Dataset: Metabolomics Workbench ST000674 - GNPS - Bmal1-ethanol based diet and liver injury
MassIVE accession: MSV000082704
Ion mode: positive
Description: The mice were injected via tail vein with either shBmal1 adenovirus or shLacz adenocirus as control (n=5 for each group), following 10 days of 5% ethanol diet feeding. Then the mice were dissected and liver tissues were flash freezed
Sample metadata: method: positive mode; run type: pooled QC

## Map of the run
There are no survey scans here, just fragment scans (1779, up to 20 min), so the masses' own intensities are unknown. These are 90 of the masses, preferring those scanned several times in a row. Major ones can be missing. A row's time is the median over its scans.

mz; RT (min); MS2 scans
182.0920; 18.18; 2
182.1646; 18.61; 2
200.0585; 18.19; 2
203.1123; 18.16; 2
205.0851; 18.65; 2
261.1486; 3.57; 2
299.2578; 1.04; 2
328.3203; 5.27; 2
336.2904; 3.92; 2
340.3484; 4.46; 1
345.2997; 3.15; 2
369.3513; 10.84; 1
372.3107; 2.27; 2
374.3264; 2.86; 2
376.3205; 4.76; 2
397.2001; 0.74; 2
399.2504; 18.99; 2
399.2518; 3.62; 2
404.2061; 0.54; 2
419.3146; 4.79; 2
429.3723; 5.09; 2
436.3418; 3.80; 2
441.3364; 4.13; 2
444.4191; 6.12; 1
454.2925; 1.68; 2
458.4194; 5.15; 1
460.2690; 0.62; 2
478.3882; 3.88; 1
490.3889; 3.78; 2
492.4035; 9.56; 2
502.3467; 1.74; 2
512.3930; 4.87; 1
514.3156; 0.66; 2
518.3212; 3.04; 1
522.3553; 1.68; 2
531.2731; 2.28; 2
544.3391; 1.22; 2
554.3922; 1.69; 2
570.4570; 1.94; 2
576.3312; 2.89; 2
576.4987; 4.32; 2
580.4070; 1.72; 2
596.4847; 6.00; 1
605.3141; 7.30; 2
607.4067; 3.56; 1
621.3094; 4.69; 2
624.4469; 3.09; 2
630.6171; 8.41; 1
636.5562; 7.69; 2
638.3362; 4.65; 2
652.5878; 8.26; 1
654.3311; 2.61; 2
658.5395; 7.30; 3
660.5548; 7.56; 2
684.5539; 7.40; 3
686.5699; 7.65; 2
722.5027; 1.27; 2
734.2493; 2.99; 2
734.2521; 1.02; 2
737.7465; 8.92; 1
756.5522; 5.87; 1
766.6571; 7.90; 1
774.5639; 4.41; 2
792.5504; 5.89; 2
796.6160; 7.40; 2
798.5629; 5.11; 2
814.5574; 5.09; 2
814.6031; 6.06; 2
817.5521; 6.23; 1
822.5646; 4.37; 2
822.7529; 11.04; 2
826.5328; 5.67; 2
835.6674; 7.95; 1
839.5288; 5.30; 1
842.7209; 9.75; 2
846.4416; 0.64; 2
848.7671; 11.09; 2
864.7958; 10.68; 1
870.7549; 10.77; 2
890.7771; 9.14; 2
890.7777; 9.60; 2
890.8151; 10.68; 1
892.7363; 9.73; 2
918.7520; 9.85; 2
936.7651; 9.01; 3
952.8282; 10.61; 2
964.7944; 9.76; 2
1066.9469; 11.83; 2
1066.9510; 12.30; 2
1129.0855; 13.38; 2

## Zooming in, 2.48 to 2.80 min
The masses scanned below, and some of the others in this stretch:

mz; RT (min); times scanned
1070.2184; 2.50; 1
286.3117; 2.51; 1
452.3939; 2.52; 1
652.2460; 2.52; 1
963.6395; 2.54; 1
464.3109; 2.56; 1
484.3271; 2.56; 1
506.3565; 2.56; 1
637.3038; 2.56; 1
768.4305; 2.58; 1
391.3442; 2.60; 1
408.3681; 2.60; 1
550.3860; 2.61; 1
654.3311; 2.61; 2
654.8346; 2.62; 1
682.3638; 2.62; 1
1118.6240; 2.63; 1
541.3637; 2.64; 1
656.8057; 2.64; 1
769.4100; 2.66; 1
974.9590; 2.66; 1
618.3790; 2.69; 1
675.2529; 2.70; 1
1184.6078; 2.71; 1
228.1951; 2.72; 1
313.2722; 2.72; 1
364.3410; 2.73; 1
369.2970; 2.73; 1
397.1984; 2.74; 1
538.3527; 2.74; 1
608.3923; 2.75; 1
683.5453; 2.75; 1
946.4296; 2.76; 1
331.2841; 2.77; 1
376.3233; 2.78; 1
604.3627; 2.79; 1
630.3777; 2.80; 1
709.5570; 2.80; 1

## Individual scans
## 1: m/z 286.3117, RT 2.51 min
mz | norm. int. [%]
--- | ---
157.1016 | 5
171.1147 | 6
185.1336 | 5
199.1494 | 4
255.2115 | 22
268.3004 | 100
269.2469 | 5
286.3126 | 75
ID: Likely formula C18H39NO ([M+H]+, ion C18H40NO+).
Assigned peaks:
  286.3126 C18H40NO+ precursor
  268.3004 C18H38N+ (loss of H2O)

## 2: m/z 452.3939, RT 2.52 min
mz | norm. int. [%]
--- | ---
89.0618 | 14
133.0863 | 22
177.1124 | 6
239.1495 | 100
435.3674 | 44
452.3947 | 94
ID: Likely formula C24H50O6 ([M+NH4]+, ion C24H54NO6+). Likely class: Organooxygen compounds.
Ranked candidates for C24H50O6 [M+NH4]+:
  CCCCCCCCCCCCCCOCCOCCOCCOCCOCCO, p=43%
  CCCCCCCCCCCCC(C)OCCOCCOCCOCCOCCO (in silico), p=5%
  not listed, p=52%
Assigned peaks:
  452.3947 C24H54NO6+ precursor
  435.3674 C24H51O6+ (loss of NH3)
  239.1495 C10H23O6+

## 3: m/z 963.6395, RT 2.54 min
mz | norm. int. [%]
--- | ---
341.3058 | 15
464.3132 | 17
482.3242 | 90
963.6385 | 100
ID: Composition C46H97N2O14P2+; not identified further. Likely class: Glycerophospholipids.
Assigned peaks:
  963.6385 C46H97N2O14P2+ precursor
  464.3132 C23H47NO6P+
  341.3058 C21H41O3+

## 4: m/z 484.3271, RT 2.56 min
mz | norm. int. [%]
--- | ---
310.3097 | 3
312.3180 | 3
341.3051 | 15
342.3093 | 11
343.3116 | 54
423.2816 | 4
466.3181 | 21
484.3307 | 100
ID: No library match. No formula scored well. Precursor loses H2O to 466.3181, C2H8NO4P to 343.3116.

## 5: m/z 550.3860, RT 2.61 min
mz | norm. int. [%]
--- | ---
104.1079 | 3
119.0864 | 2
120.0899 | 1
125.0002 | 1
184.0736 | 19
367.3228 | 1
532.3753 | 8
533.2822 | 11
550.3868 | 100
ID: Fragments are those of a lysophosphatidylcholine. Mass fits LPC 20:1, C28H56NO7P, as [M+H]+.
Assigned peaks:
  550.3868 C28H57NO7P+ precursor
  532.3753 C28H55NO6P+ (loss of H2O)
  367.3228 C23H43O3+ (loss of C5H14NO4P)
  184.0736 C5H15NO4P+
  125.0002 C2H6O4P+
  119.0864 C9H11+
  104.1079 C5H14NO+

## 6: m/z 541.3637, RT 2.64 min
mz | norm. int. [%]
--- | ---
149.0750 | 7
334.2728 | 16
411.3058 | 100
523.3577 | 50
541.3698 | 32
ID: Likely formula C29H52N2O5S ([M+H]+, ion C29H53N2O5S+).
Ranked candidates for C29H52N2O5S [M+H]+:
  CCCCCC=CCC=CCCCCCCCC(=O)SCCNC(=O)CCNC(=O)C(O)C(C)(C)CO (in silico), p=20%
  not listed, p=80%
Assigned peaks:
  541.3698 C29H53N2O5S+ precursor
  523.3577 C29H51N2O4S+ (loss of H2O)
  411.3058 C23H43N2O2S+ (loss of C6H10O3)
  149.0750 C5H13N2OS+

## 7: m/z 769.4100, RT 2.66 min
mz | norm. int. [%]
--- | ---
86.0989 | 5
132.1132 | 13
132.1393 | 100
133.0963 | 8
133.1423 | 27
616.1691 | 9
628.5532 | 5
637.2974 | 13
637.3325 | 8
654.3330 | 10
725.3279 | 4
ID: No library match. No formula scored well. Small ions: 132.1393 C7H18NO+, 132.1132 C5H14N3O+.

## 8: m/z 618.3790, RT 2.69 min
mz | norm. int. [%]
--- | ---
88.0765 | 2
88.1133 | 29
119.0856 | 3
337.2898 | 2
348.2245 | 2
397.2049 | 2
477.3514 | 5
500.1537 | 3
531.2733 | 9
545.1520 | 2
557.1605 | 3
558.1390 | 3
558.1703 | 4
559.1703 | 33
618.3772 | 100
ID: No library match. No formula scored well. Small ions: 119.0856 C9H11+, 88.1133 C5H14N+, 88.0765 C4H10NO+.

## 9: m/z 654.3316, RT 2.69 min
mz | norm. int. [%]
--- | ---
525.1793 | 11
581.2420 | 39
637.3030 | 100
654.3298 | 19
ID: Tentatively CC(C)(C)c1ccc(OP2(=O)OCC3(CO2)COP(=O)(Oc2ccc(C(C)(C)C)cc2C(C)(C)C)OC3)c(C(C)(C)C)c1 (C33H50O8P2, [M+NH4]+).
Ranked candidates for C33H50O8P2 [M+NH4]+:
  CC(C)(C)c1ccc(OP2(=O)OCC3(CO2)COP(=O)(Oc2ccc(C(C)(C)C)cc2C(C)(C)C)OC3)c(C(C)(C)C)c1, p=63%
  not listed, p=37%
Assigned peaks:
  654.3298 C33H54NO8P2+ precursor
  637.3030 C33H51O8P2+ (loss of NH3)
  581.2420 C29H43O8P2+ (loss of C4H11N)
  525.1793 C25H35O8P2+ (loss of C8H19N)

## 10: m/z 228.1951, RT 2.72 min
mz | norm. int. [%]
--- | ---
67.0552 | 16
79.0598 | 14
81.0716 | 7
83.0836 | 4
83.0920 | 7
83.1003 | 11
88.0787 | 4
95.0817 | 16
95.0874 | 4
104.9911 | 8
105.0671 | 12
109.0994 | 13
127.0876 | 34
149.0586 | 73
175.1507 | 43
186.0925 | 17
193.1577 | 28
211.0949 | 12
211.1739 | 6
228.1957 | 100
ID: Tentative composition C13H26NO2+. A better scan would help confirm this. Much of the strong signal is not assigned to this ion.

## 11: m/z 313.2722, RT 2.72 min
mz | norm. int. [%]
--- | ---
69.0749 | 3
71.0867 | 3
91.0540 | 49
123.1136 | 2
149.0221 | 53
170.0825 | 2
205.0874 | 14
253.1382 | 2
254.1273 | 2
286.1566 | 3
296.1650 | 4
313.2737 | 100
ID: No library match. No formula scored well. Small ions: 91.0540 C7H7+, 71.0867 C5H11+. Commonly read as 91.0540 (benzyl or tropylium), though other structures fit.

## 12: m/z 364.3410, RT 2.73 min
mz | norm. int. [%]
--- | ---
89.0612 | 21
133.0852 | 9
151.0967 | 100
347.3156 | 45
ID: [M+NH4]+ of C20H42O4; probably 2-[2-(2-tetradecoxyethoxy)ethoxy]ethanol, CCCCCCCCCCCCCCOCCOCCOCCO or a near isomer.
Assigned peaks:
  347.3156 C20H43O4+ (loss of NH3)
  151.0967 C6H15O4+

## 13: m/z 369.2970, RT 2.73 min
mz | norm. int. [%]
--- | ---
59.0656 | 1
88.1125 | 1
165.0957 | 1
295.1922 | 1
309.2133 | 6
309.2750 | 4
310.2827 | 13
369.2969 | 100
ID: Comes out with scan 12, and the two masses fit one molecule, C20H42O4, as [M+NH4]+ there and [M+Na]+ here. That would make the ion C20H42NaO4+.

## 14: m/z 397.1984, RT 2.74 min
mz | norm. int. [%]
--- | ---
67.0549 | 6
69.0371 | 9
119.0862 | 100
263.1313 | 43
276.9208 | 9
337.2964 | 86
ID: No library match. No formula scored well. Small ions: 119.0862 C9H11+, 67.0549 C5H7+.

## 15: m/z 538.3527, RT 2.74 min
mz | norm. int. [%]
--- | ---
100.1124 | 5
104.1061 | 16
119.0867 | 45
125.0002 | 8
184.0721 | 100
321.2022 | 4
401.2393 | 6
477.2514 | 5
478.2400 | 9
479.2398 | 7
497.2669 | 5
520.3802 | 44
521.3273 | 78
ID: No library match. No formula scored well. Precursor loses NH3 to 521.3273. Small ions: 119.0867 C9H11+.

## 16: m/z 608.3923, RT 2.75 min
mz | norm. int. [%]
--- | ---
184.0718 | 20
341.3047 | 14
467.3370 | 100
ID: Composition C30H59NO9P+; not identified further. Likely class: Glycerophospholipids.
Assigned peaks:
  467.3370 C27H47O6+
  341.3047 C21H41O3+

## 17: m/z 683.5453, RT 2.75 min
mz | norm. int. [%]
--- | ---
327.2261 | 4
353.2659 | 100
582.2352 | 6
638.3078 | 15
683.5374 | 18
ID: Tentative composition C38H76NaO8+.
Assigned peaks:
  683.5374 C38H76NaO8+ precursor
  353.2659 C19H38NaO4+

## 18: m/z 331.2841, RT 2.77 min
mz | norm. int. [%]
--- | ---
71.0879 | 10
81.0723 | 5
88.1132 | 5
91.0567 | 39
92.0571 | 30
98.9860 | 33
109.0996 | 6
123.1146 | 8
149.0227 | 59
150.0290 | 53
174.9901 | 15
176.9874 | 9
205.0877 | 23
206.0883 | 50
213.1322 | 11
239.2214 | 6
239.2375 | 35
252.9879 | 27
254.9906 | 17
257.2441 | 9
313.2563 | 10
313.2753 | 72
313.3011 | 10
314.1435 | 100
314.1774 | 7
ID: Composition C19H39O4+; not identified further.

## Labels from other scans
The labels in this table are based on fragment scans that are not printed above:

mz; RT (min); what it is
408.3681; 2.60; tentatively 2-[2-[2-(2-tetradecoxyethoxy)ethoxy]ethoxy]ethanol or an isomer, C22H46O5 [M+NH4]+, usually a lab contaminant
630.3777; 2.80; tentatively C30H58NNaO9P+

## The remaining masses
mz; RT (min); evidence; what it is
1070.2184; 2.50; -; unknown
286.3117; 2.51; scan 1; probably C18H39NO [M+H]+
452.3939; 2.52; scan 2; probably C24H50O6 [M+NH4]+, in a PEG-type series, so probably a contaminant
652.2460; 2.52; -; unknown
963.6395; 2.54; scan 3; C46H97N2O14P2+
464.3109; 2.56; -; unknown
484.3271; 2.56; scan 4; unknown
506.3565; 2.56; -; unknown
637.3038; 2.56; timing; probably [M+H]+ of the molecule that gives 654.3311 (C33H50O8P2), usually a lab contaminant
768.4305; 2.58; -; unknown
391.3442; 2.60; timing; probably [M+H]+ of the molecule that gives 408.3681 (C22H46O5), usually a lab contaminant
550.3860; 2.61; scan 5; LPC 20:1, C28H56NO7P [M+H]+
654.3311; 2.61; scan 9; tentatively CC(C)(C)c1ccc(OP2(=O)OCC3(CO2)COP(=O)(Oc2ccc(C(C)(C)C)cc2C(C)(C)C)OC3)c(C(C)(C)C)c1, C33H50O8P2 [M+NH4]+, usually a lab contaminant
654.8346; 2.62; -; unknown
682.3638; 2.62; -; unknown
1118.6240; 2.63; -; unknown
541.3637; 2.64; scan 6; probably C29H52N2O5S [M+H]+
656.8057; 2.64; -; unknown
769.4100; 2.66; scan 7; unknown
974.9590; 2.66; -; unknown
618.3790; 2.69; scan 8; unknown
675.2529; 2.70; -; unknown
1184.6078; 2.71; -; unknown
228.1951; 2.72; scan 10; tentatively C13H26NO2+ (the spectrum may be mixed)
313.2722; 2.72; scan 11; unknown
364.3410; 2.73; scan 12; likely 2-[2-(2-tetradecoxyethoxy)ethoxy]ethanol or an isomer, C20H42O4 [M+NH4]+, usually a lab contaminant
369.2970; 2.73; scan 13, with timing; probably [M+Na]+ of the molecule that gives 364.3410 (likely 2-[2-(2-tetradecoxyethoxy)ethoxy]ethanol or an isomer), usually a lab contaminant
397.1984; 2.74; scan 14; unknown
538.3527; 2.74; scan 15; unknown
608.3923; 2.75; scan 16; C30H59NO9P+
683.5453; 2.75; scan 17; tentatively C38H76NaO8+
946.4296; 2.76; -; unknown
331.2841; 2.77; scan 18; probably C19H39O4+
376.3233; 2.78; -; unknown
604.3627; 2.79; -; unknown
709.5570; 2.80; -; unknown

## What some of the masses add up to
- At 2.60 min, 2 masses probably come from one molecule, tentatively 2-[2-[2-(2-tetradecoxyethoxy)ethoxy]ethoxy]ethanol or an isomer (C22H46O5), usually a lab contaminant: 408.3681 [M+NH4]+ and 391.3442 [M+H]+.
- At 2.61 min, 2 masses probably come from one molecule, tentatively CC(C)(C)c1ccc(OP2(=O)OCC3(CO2)COP(=O)(Oc2ccc(C(C)(C)C)cc2C(C)(C)C)OC3)c(C(C)(C)C)c1 (C33H50O8P2), usually a lab contaminant: 654.3311 [M+NH4]+ and 637.3038 [M+H]+.
- At 2.73 min, 2 masses probably come from one molecule, likely 2-[2-(2-tetradecoxyethoxy)ethoxy]ethanol or an isomer (C20H42O4), usually a lab contaminant: 364.3410 [M+NH4]+ and 369.2970 [M+Na]+.